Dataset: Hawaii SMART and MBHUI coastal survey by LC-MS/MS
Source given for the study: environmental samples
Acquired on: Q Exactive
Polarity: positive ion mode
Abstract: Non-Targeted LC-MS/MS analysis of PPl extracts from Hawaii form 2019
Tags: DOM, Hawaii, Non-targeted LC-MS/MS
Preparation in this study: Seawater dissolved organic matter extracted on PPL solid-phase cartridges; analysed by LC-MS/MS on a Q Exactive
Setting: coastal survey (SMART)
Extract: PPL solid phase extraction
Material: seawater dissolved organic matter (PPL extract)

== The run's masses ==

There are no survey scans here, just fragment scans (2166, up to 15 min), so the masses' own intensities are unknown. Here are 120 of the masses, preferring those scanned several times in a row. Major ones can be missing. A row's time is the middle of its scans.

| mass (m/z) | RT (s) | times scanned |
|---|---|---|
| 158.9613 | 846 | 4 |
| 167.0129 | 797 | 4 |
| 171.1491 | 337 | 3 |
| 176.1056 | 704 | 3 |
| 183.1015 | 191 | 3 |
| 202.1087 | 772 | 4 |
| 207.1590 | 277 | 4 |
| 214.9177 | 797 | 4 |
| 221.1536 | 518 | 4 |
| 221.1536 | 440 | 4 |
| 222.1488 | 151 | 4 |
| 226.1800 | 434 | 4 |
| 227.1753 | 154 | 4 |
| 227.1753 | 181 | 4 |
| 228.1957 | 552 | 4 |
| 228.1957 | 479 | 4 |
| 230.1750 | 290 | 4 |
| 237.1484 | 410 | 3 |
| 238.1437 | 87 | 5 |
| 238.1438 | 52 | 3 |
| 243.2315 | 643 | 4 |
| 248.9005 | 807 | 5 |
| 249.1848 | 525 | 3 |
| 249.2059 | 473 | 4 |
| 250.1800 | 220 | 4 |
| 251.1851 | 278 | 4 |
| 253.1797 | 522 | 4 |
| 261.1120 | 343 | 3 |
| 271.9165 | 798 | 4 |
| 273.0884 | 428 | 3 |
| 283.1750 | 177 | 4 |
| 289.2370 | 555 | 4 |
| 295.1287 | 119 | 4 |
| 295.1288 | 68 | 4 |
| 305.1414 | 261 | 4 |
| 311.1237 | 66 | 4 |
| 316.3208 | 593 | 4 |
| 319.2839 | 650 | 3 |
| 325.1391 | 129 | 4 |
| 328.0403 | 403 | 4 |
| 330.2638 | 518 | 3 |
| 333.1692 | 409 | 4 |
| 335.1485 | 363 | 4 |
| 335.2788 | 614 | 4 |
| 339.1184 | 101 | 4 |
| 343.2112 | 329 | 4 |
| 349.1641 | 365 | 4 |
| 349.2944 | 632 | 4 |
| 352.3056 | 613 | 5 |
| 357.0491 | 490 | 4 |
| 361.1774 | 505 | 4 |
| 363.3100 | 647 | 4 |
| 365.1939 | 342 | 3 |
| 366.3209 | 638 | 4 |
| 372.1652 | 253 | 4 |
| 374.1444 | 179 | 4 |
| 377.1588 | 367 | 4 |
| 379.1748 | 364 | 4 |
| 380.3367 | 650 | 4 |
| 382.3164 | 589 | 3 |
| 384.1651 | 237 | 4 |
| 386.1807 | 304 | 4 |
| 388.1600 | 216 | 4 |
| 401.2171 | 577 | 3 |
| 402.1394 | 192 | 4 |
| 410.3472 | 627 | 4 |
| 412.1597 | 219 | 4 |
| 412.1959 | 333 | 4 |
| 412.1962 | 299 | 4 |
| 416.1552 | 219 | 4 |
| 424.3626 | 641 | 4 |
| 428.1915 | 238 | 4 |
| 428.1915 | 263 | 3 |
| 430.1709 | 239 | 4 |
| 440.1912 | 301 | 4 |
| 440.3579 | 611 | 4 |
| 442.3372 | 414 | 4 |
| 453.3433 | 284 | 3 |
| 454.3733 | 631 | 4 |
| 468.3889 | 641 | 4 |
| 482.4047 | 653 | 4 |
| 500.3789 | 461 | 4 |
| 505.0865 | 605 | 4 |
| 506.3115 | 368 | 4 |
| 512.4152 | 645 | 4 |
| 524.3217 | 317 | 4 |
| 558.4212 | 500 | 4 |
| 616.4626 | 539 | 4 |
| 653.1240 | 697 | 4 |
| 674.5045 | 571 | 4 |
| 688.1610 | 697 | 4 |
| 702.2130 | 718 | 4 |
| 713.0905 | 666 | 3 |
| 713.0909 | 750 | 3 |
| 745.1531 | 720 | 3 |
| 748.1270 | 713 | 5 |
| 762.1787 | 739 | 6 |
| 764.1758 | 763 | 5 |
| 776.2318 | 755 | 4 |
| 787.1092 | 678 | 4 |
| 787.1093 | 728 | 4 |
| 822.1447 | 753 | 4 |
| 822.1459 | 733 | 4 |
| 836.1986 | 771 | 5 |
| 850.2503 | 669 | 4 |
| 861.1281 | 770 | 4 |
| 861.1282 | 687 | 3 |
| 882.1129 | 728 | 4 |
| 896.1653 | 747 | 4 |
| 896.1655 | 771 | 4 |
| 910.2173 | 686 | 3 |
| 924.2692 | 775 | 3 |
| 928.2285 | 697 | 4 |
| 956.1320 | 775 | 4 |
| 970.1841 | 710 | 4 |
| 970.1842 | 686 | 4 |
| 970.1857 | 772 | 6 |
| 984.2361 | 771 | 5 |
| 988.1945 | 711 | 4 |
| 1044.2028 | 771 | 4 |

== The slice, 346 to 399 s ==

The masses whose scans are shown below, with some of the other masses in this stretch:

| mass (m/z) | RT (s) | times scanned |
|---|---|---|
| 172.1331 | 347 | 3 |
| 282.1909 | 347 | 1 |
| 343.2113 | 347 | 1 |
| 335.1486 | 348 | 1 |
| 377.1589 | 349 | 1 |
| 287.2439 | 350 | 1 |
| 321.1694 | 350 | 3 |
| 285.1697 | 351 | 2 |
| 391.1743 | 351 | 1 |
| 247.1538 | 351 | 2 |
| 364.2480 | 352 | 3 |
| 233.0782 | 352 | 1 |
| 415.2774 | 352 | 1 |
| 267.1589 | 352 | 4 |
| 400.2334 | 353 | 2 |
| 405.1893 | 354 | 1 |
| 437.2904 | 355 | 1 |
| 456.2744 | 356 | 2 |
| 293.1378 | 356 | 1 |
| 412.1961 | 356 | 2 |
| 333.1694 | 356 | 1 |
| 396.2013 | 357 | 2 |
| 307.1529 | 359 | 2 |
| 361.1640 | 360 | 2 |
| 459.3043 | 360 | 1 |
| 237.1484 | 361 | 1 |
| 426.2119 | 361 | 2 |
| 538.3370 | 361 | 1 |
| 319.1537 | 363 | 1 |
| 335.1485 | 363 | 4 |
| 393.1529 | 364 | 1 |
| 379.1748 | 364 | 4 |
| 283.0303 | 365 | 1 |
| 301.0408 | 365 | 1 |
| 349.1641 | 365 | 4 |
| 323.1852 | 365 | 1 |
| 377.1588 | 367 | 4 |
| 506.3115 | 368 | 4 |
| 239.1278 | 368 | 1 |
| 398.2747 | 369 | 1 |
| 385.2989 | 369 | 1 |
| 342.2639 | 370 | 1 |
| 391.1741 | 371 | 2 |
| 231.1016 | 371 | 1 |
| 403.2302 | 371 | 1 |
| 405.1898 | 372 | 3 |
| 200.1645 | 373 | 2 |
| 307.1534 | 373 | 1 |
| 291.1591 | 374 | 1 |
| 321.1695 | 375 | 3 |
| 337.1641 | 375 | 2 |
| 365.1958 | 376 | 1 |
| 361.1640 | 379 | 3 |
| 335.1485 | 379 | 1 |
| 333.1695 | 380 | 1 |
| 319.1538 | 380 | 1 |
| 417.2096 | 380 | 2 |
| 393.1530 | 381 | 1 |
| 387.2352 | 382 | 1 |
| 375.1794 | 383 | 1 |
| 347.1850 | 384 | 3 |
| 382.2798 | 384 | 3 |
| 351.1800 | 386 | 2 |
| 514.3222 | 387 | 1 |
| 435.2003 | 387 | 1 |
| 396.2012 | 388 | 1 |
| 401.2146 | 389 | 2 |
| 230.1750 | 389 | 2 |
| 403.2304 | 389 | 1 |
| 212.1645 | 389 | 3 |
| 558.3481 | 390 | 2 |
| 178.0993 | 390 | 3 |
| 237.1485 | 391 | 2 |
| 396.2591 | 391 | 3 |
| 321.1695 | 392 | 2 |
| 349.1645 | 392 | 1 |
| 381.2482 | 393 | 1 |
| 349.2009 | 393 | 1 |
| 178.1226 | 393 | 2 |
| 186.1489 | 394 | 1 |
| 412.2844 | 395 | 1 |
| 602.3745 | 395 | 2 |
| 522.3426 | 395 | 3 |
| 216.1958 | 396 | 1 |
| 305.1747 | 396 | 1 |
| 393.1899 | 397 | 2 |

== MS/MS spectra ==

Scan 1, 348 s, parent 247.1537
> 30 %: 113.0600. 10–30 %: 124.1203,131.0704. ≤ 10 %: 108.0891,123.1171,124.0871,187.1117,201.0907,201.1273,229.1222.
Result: Likely formula C12H22O5 ([M+H]+, ion C12H23O5+).
Peak formulas, by exact mass:
  113.0600 C6H9O2+ loss of C6H14O3
  123.1171 C9H15+ loss of C3H8O5
  131.0704 C6H11O3+ loss of C6H12O2

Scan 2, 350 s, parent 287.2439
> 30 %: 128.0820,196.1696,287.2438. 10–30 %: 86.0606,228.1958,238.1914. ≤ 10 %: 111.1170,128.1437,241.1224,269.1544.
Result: Likely formula C14H30N4O2 ([M+H]+, ion C14H31N4O2+).
Peak formulas, by exact mass:
  86.0606 C4H8NO+
  111.1170 C8H15+ loss of C6H16N4O2
  128.0820 C5H10N3O+ loss of C9H21NO
  128.1437 C8H18N+ loss of C6H13N3O2
  196.1696 C12H22NO+ loss of C2H9N3O
  228.1958 C13H26NO2+ loss of CH5N3
  238.1914 C13H24N3O+
  287.2438 C14H31N4O2+ (precursor)

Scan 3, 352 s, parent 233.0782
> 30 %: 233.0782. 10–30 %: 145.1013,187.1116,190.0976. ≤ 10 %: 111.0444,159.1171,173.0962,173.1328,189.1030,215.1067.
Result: Likely formula C11H14O4 ([M+Na]+, ion C11H14NaO4+).
Peak formulas, by exact mass:
  111.0444 C6H7O2+ loss of C5H7NaO2
  233.0782 C11H14NaO4+ (precursor)

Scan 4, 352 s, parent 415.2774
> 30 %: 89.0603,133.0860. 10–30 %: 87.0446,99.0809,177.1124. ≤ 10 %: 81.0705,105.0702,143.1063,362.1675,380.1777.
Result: By mass alone: 133.0860 C6H13O3+, 99.0809 C6H11O+, 89.0603 C4H9O2+, 87.0446 C4H7O2+, 81.0705 C6H9+.

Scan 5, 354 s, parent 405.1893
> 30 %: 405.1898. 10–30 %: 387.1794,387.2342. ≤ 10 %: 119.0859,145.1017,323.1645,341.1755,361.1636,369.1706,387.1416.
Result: Likely formula C22H28O7 ([M+H]+, ion C22H29O7+). A better scan would help confirm this.
Peak formulas, by exact mass:
  119.0859 C9H11+
  145.1017 C11H13+
  323.1645 C21H23O3+
  341.1755 C21H25O4+ loss of CH2O2 + H2O
  369.1706 C22H25O5+ loss of 2 H2O
  405.1898 C22H29O7+ (precursor)

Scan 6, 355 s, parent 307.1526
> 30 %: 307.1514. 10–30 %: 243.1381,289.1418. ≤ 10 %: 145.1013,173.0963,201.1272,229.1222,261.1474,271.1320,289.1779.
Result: Precursor loses 2 H2O to 271.1320, CH2O2 to 261.1474, CH2O2 + H2O to 243.1381, C6H10O5 to 145.1013. By mass alone: 145.1013 C11H13+.

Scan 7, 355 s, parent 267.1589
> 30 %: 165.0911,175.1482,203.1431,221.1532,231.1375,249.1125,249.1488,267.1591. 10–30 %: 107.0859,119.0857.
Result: Composition C15H23O4+; not identified further.
Peak formulas, by exact mass:
  107.0859 C8H11+ loss of C7H12O4
  119.0857 C9H11+ loss of C6H12O4
  165.0911 C10H13O2+ loss of C5H10O2
  175.1482 C13H19+ loss of C2H4O4
  203.1431 C14H19O+ loss of CH2O2 + H2O
  249.1488 C15H21O3+ loss of H2O
  267.1591 C15H23O4+ (precursor)

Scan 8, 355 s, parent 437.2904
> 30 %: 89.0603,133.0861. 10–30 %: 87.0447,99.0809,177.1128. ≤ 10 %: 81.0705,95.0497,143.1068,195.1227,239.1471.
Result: Candidate ion formulas, none certain: C25H41O6+ 0.51. Assuming C25H41O6+: peaks explained: 195.1227 C8H19O5+, 143.1068 C8H15O2+, 99.0809 C6H11O+, 95.0497 C6H7O+, 87.0447 C4H7O2+, 81.0705 C6H9+.

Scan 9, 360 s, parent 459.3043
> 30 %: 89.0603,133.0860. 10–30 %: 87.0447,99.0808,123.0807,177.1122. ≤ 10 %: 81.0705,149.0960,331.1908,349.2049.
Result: By mass alone: 133.0860 C6H13O3+, 123.0807 C8H11O+, 99.0808 C6H11O+, 89.0603 C4H9O2+, 87.0447 C4H7O2+, 81.0705 C6H9+.

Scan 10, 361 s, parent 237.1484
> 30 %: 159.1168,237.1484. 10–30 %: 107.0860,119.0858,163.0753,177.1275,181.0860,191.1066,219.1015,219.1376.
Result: Likely formula C14H20O3 ([M+H]+, ion C14H21O3+).
Peak formulas, by exact mass:
  107.0860 C8H11+ loss of C6H10O3
  119.0858 C9H11+ loss of C5H10O3
  159.1168 C12H15+ loss of C2H6O3
  163.0753 C10H11O2+ loss of C4H10O
  177.1275 C12H17O+ loss of C2H4O2
  181.0860 C10H13O3+ loss of C4H8
  191.1066 C12H15O2+ loss of C2H6O
  237.1484 C14H21O3+ (precursor)

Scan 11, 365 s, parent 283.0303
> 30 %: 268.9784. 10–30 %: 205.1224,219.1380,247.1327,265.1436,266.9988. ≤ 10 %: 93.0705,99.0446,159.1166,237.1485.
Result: No confident match or formula.

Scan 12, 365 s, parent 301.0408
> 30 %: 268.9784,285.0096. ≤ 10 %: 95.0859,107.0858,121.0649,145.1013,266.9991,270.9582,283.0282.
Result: Likely siloxane background ion.

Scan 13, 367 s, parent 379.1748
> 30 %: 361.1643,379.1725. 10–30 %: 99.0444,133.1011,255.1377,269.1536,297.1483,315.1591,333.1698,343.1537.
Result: Precursor loses CH2O2 to 333.1698, CH2O2 + H2O to 315.1591. By mass alone: 133.1011 C10H13+, 99.0444 C5H7O2+.

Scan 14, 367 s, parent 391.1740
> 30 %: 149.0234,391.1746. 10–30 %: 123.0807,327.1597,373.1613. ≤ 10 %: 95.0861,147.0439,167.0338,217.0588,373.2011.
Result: Likely formula C21H26O7 ([M+H]+, ion C21H27O7+).
Peak formulas, by exact mass:
  95.0861 C7H11+
  123.0807 C8H11O+
  147.0439 C9H7O2+
  149.0234 C8H5O3+
  167.0338 C8H7O4+
  327.1597 C20H23O4+ loss of CH2O2 + H2O
  391.1746 C21H27O7+ (precursor)

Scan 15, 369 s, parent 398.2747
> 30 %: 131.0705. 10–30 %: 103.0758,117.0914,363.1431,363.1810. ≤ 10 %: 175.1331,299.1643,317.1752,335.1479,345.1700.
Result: Likely formula C18H36O8 ([M+NH4]+, ion C18H40NO8+). A better scan would help confirm this.
Peak formulas, by exact mass:
  103.0758 C5H11O2+
  117.0914 C6H13O2+
  131.0705 C6H11O3+
  175.1331 C9H19O3+

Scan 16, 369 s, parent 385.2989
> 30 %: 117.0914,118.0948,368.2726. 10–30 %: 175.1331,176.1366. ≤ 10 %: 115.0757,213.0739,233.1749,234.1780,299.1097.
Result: Precursor loses NH3 to 368.2726. By mass alone: 117.0914 C6H13O2+, 115.0757 C6H11O2+.

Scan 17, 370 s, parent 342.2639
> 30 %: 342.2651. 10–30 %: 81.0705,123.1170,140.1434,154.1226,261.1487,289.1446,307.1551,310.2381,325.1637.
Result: Composition C19H36NO4+; not identified further.
Peak formulas, by exact mass:
  81.0705 C6H9+
  123.1170 C9H15+
  140.1434 C9H18N+
  154.1226 C9H16NO+ loss of C10H20O3
  310.2381 C18H32NO3+ loss of CH4O
  342.2651 C19H36NO4+ (precursor)

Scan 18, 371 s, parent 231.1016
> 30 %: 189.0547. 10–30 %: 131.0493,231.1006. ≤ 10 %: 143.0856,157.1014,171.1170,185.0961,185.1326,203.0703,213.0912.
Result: Composition C14H15O3+; not identified further.
Peak formulas, by exact mass:
  131.0493 C9H7O+ loss of C5H8O2
  143.0856 C11H11+ loss of C3H4O3
  157.1014 C12H13+ loss of C2H2O3
  185.0961 C13H13O+ loss of CH2O2
  189.0547 C11H9O3+ loss of C3H6
  203.0703 C12H11O3+ loss of C2H4
  213.0912 C14H13O2+ loss of H2O
  231.1006 C14H15O3+ (precursor)

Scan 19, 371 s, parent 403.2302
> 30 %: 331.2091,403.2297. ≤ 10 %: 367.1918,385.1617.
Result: Comes out with scan 15, and the two masses fit one molecule, C18H36O8, as [M+NH4]+ there and [M+Na]+ here. That would make the ion C18H36NaO8+.
Ranked candidates for C18H36O8 [M+Na]+:
  CCC(C)COCCOCCOCCOCCOCCOCCC(=O)O (0.27)
  CCCCCOCCOCCOCCOCCOCCOCCC(=O)O (0.22)
  CC(O)COC(C)COC(C)COC(C)COC(C)COCCC(=O)O (0.05)
  something else (0.46)
Peak formulas, by exact mass:
  331.2091 C15H32NaO6+ loss of C3H4O2
  403.2297 C18H36NaO8+ (precursor)

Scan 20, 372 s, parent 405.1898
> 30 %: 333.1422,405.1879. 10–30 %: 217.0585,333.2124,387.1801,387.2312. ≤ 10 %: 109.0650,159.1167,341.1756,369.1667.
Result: Precursor loses H2O to 387.1801, CH2O2 + H2O to 341.1756. By mass alone: 159.1167 C12H15+, 109.0650 C7H9O+.

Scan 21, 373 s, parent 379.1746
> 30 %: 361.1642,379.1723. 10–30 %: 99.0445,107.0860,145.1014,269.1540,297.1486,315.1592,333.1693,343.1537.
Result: Precursor loses H2O to 361.1642, 2 H2O to 343.1537, CH2O2 to 333.1693, CH2O2 + H2O to 315.1592. By mass alone: 145.1014 C11H13+, 107.0860 C8H11+, 99.0445 C5H7O2+.

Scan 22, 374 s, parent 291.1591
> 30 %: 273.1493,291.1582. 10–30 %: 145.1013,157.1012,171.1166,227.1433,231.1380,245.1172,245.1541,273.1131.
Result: Composition C17H23O4+; not identified further.
Peak formulas, by exact mass:
  145.1013 C11H13+ loss of C6H10O4
  157.1012 C12H13+ loss of C5H10O4
  171.1166 C13H15+ loss of C4H8O4
  227.1433 C16H19O+ loss of CH2O2 + H2O
  231.1380 C15H19O2+ loss of C2H4O2
  245.1172 C15H17O3+ loss of C2H6O
  245.1541 C16H21O2+ loss of CH2O2
  273.1493 C17H21O3+ loss of H2O
  291.1582 C17H23O4+ (precursor)

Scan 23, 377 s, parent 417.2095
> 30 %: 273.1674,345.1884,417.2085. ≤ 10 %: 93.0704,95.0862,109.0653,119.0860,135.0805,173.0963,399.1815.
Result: Likely formula C18H34O9 ([M+Na]+, ion C18H34NaO9+).
Ranked candidates for C18H34O9 [M+Na]+:
  O=C(O)CCOCCCOCCCOCCCOCCCOCCC(=O)O (in silico) (0.15)
  C=CCOCCOCCOCCOCCOCCOCCOCCC(=O)O (0.08)
  something else (0.77)
Peak formulas, by exact mass:
  273.1674 C12H26NaO5+ loss of C6H8O4
  345.1884 C15H30NaO7+ loss of C3H4O2
  417.2085 C18H34NaO9+ (precursor)

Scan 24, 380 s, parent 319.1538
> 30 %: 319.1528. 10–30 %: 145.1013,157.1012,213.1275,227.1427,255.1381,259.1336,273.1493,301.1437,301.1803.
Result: Precursor loses H2O to 301.1437, CH2O2 to 273.1493, C2H4O2 to 259.1336, C6H10O5 to 157.1012. By mass alone: 157.1012 C12H13+, 145.1013 C11H13+.

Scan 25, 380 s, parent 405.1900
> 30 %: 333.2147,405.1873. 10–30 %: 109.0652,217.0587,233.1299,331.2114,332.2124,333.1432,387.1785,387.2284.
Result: By mass alone: 109.0652 C7H9O+.

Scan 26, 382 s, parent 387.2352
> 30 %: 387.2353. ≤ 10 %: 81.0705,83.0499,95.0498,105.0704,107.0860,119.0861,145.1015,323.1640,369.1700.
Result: Likely formula C18H36O7 ([M+Na]+, ion C18H36NaO7+). Another ion of the same compound would help confirm this.
Peak formulas, by exact mass:
  81.0705 C6H9+
  83.0499 C5H7O+
  95.0498 C6H7O+
  105.0704 C8H9+
  107.0860 C8H11+
  119.0861 C9H11+
  145.1015 C11H13+
  387.2353 C18H36NaO7+ (precursor)

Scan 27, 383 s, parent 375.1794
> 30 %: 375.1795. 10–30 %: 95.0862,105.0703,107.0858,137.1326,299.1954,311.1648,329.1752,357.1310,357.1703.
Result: Likely formula C21H26O6 ([M+H]+, ion C21H27O6+).
Peak formulas, by exact mass:
  95.0862 C7H11+
  105.0703 C8H9+
  107.0858 C8H11+
  137.1326 C10H17+
  311.1648 C20H23O3+ loss of CH2O2 + H2O
  329.1752 C20H25O4+ loss of CH2O2
  357.1703 C21H25O5+ loss of H2O
  375.1795 C21H27O6+ (precursor)

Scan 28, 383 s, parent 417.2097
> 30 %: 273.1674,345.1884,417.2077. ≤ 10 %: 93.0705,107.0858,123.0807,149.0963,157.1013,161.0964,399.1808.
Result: Candidate ion formulas, none certain: C24H33O4S+ 0.55. Assuming C24H33O4S+: assigned product ions: 345.1884 C21H29O2S+, 273.1674 C18H25S+, 161.0964 C11H13O+, 157.1013 C12H13+, 149.0963 C10H13O+, 123.0807 C8H11O+, 107.0858 C8H11+, 93.0705 C7H9+.

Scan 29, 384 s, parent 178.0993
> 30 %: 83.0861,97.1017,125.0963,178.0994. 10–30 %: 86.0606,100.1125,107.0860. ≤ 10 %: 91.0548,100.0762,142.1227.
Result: [M+H]+ of C8H16ClNO; best candidate, uncertain: 8-chlorooctanamide, NC(=O)CCCCCCCCl.
Ranked candidates for C8H16ClNO [M+H]+:
  8-chlorooctanamide, NC(=O)CCCCCCCCl (0.64)
  something else (0.36)
Peak formulas, by exact mass:
  83.0861 C6H11+ loss of C2H6ClNO
  86.0606 C4H8NO+ loss of C4H9Cl
  97.1017 C7H13+ loss of CH4ClNO
  100.0762 C5H10NO+ loss of C3H7Cl
  100.1125 C6H14N+ loss of C2H3ClO
  142.1227 C8H16NO+ loss of HCl
  178.0994 C8H17ClNO+ (precursor)

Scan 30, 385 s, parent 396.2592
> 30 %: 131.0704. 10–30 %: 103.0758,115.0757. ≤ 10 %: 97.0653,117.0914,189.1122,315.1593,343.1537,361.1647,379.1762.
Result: Tentative composition C18H38NO8+.
Peak formulas, by exact mass:
  97.0653 C6H9O+
  103.0758 C5H11O2+
  115.0757 C6H11O2+
  131.0704 C6H11O3+

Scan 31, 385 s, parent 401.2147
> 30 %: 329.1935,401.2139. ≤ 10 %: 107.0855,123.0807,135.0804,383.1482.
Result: Tentative composition C18H34NaO8+.
Ranked candidates for C18H34O8 [M+Na]+:
  CCCCCCC(=O)OCCOCCOCCOCCOCCC(=O)O (0.23)
  C=CC(=O)OCCOCCOCCOCCOCCOCCOCCC (0.05)
  something else (0.72)
Peak formulas, by exact mass:
  329.1935 C15H30NaO6+ loss of C3H4O2
  401.2139 C18H34NaO8+ (precursor)

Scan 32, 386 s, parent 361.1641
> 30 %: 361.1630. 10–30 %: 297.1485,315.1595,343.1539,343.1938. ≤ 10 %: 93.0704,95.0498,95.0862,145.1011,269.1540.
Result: Precursor loses H2O to 343.1539, CH2O2 to 315.1595, CH2O2 + H2O to 297.1485. By mass alone: 145.1011 C11H13+, 95.0862 C7H11+, 95.0498 C6H7O+, 93.0704 C7H9+.

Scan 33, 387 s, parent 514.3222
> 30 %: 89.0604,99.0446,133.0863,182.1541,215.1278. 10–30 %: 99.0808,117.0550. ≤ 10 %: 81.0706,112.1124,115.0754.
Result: Composition C23H48NO11+; not identified further.
Peak formulas, by exact mass:
  81.0706 C6H9+
  89.0604 C4H9O2+
  99.0446 C5H7O2+
  99.0808 C6H11O+
  115.0754 C6H11O2+
  117.0550 C5H9O3+
  133.0863 C6H13O3+
  182.1541 C11H20NO+
  215.1278 C11H19O4+

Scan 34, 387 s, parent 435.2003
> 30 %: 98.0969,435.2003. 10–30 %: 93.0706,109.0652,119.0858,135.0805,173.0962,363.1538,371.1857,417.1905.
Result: Tentative composition C23H31O8+.
Peak formulas, by exact mass:
  93.0706 C7H9+
  109.0652 C7H9O+
  119.0858 C9H11+
  135.0805 C9H11O+
  173.0962 C12H13O+
  371.1857 C22H27O5+ loss of CH2O2 + H2O
  417.1905 C23H29O7+ loss of H2O
  435.2003 C23H31O8+ (precursor)

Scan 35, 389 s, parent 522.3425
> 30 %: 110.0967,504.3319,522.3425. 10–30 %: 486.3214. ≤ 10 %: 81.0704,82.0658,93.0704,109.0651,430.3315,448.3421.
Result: Composition C29H48NO7+; not identified further.
Peak formulas, by exact mass:
  93.0704 C7H9+
  110.0967 C7H12N+
  430.3315 C27H44NO3+ loss of C2H4O4
  448.3421 C27H46NO4+ loss of C2H2O3
  486.3214 C29H44NO5+ loss of 2 H2O
  504.3319 C29H46NO6+ loss of H2O
  522.3425 C29H48NO7+ (precursor)

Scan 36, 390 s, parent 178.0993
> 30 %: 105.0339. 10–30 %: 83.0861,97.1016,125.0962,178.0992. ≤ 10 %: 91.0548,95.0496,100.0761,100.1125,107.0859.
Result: [M+H]+ of C8H16ClNO; best candidate, uncertain: 8-chlorooctanamide, NC(=O)CCCCCCCCl.
Ranked candidates for C8H16ClNO [M+H]+:
  8-chlorooctanamide, NC(=O)CCCCCCCCl (0.57)
  something else (0.43)
Peak formulas, by exact mass:
  83.0861 C6H11+ loss of C2H6ClNO
  97.1016 C7H13+ loss of CH4ClNO
  100.0761 C5H10NO+ loss of C3H7Cl
  178.0992 C8H17ClNO+ (precursor)

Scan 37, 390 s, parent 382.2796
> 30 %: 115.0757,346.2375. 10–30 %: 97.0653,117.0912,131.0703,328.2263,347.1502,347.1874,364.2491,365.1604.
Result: Comes out with scan 26, and the two masses fit one molecule, C18H36O7, as [M+Na]+ there and [M+NH4]+ here. That would make the ion C18H40NO7+.
Peak formulas, by exact mass:
  97.0653 C6H9O+
  115.0757 C6H11O2+
  117.0912 C6H13O2+
  131.0703 C6H11O3+

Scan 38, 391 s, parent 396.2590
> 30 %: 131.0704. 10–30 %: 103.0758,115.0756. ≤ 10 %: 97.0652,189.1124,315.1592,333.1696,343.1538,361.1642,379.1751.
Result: Tentative composition C18H38NO8+.
Peak formulas, by exact mass:
  97.0652 C6H9O+
  103.0758 C5H11O2+
  115.0756 C6H11O2+
  131.0704 C6H11O3+
  189.1124 C9H17O4+

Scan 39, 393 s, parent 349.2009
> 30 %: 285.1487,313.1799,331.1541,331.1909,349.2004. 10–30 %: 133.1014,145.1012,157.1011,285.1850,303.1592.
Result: Likely formula C20H28O5 ([M+H]+, ion C20H29O5+).
Peak formulas, by exact mass:
  133.1014 C10H13+
  145.1012 C11H13+
  157.1011 C12H13+ loss of C8H16O5
  285.1487 C18H21O3+
  285.1850 C19H25O2+ loss of CH2O2 + H2O
  303.1592 C18H23O4+ loss of C2H6O
  313.1799 C20H25O3+ loss of 2 H2O
  331.1909 C20H27O4+ loss of H2O
  349.2004 C20H29O5+ (precursor)

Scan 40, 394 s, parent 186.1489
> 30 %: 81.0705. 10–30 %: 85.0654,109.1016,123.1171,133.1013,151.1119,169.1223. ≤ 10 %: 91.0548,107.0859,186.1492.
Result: Composition C10H20NO2+; not identified further.
Peak formulas, by exact mass:
  81.0705 C6H9+ loss of C4H11NO2
  85.0654 C5H9O+ loss of C5H11NO
  91.0548 C7H7+
  107.0859 C8H11+
  109.1016 C8H13+ loss of C2H7NO2
  123.1171 C9H15+ loss of CH5NO2
  133.1013 C10H13+ loss of 2 H2O + NH3
  151.1119 C10H15O+ loss of H2O + NH3
  169.1223 C10H17O2+ loss of NH3
  186.1492 C10H20NO2+ (precursor)

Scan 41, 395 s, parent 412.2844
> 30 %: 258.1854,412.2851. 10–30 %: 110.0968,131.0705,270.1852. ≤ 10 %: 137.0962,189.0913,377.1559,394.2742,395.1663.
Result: Composition C26H38NO3+; not identified further.
Peak formulas, by exact mass:
  110.0968 C7H12N+
  131.0705 C6H11O3+
  137.0962 C9H13O+
  189.0913 C12H13O2+
  258.1854 C17H24NO+ loss of C9H14O2
  270.1852 C18H24NO+ loss of C8H14O2
  394.2742 C26H36NO2+ loss of H2O
  412.2851 C26H38NO3+ (precursor)

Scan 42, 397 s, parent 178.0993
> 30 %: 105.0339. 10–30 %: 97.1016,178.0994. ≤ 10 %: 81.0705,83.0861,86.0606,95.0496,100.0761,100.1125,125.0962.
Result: [M+H]+ of C8H16ClNO; best candidate, uncertain: 8-chlorooctanamide, NC(=O)CCCCCCCCl.
Ranked candidates for C8H16ClNO [M+H]+:
  8-chlorooctanamide, NC(=O)CCCCCCCCl (0.57)
  something else (0.43)
Peak formulas, by exact mass:
  81.0705 C6H9+
  83.0861 C6H11+ loss of C2H6ClNO
  97.1016 C7H13+ loss of CH4ClNO
  178.0994 C8H17ClNO+ (precursor)

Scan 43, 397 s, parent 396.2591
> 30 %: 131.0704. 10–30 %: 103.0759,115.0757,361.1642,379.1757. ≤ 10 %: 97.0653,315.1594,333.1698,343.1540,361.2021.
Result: Tentative composition C18H38NO8+.
Peak formulas, by exact mass:
  97.0653 C6H9O+
  103.0759 C5H11O2+
  115.0757 C6H11O2+
  131.0704 C6H11O3+

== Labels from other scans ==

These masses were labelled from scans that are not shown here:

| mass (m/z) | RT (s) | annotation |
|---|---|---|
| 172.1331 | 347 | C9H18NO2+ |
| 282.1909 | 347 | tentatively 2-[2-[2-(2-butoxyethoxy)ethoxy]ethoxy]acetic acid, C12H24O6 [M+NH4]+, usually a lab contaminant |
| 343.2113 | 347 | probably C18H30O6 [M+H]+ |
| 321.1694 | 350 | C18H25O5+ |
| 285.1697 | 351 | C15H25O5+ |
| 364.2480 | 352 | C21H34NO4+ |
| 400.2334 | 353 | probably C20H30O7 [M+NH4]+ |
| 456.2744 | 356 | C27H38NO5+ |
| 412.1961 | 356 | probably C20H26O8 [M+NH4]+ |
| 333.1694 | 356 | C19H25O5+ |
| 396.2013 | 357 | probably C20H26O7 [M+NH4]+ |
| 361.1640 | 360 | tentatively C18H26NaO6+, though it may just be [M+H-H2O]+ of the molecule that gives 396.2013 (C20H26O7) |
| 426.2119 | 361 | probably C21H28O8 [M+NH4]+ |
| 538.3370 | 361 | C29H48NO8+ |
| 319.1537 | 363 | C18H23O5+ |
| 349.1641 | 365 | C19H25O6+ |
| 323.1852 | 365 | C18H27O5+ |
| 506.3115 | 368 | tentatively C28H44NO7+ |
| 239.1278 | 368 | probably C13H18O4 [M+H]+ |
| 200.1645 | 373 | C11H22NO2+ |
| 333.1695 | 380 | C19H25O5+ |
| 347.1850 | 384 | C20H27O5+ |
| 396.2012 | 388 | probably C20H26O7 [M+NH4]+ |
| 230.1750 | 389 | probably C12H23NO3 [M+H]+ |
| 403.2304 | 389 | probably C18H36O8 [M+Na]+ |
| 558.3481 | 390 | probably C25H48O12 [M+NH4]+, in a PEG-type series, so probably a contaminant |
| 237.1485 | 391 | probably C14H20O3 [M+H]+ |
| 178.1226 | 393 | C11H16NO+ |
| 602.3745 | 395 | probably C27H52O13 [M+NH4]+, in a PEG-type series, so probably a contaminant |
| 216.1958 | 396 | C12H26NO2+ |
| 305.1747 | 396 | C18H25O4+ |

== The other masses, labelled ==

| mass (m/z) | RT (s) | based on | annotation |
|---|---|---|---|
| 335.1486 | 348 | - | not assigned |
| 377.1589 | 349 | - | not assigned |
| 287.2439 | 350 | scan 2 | probably C14H30N4O2 [M+H]+ |
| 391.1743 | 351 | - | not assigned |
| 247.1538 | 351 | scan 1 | probably C12H22O5 [M+H]+ |
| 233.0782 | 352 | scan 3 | probably C11H14O4 [M+Na]+ |
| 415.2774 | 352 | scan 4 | not assigned |
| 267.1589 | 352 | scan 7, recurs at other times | C15H23O4+ (perhaps background, or a peak's tail) |
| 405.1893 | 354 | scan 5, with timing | probably C22H28O7 [M+H]+, though it may just be [M+Na]+ of the molecule that gives 400.2334 (C20H30O7) |
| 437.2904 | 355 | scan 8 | not assigned |
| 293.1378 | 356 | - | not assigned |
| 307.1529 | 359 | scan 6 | not assigned |
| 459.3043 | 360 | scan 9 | not assigned |
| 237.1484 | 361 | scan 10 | probably C14H20O3 [M+H]+ |
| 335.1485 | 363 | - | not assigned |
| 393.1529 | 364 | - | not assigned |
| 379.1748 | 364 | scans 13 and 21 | not assigned |
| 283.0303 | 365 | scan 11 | not assigned |
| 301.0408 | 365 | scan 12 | probably a siloxane background ion |
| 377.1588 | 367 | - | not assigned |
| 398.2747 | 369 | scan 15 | probably C18H36O8 [M+NH4]+ |
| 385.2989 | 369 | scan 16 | not assigned |
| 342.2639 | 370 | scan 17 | C19H36NO4+ |
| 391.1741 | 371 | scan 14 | probably C21H26O7 [M+H]+ |
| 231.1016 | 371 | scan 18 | C14H15O3+ |
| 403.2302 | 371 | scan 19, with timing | probably [M+Na]+ of the molecule that gives 398.2747 (C18H36O8) |
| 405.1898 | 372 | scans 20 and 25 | not assigned |
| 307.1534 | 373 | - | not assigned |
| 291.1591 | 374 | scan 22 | C17H23O4+ |
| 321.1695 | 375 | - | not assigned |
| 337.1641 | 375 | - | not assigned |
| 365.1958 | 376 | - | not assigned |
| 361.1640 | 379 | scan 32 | not assigned |
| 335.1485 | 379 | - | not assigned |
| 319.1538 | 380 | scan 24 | not assigned |
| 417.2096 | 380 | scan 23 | probably C18H34O9 [M+Na]+ |
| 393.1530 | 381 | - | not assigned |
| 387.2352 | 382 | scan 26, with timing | probably [M+Na]+ of the molecule that gives 382.2798 (C18H36O7) |
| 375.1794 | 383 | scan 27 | probably C21H26O6 [M+H]+ |
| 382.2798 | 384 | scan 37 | probably C18H36O7 [M+NH4]+ |
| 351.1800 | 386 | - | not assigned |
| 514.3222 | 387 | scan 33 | C23H48NO11+, in a PEG-type series, so probably a contaminant |
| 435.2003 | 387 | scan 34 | tentatively C23H31O8+ |
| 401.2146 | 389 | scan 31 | tentatively C18H34NaO8+ |
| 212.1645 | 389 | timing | probably [M+H-H2O]+ of the molecule that gives 230.1750 (C12H23NO3) |
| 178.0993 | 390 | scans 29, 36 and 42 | tentatively 8-chlorooctanamide, C8H16ClNO [M+H]+ |
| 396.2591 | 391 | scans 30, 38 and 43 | tentatively C18H38NO8+ |
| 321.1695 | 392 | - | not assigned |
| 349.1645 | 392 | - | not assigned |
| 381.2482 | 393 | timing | probably [M+H]+ of the molecule that gives 403.2304 (C18H36O8) |
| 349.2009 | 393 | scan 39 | probably C20H28O5 [M+H]+ |
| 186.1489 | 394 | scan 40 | C10H20NO2+ |
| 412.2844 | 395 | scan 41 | C26H38NO3+ |
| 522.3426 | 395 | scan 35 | C29H48NO7+ |
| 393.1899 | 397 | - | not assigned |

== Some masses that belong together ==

- At 369 s, 2 masses probably come from one molecule, C18H36O8: 398.2747 [M+NH4]+ and 403.2302 [M+Na]+.
- At 384 s, 2 masses probably come from one molecule, C18H36O7: 382.2798 [M+NH4]+ and 387.2352 [M+Na]+.
- At 389 s, 2 masses probably come from one molecule, C12H23NO3: 230.1750 [M+H]+ and 212.1645 [M+H-H2O]+.
- At 389 s, 2 masses probably come from one molecule, C18H36O8: 403.2304 [M+Na]+ and 381.2482 [M+H]+.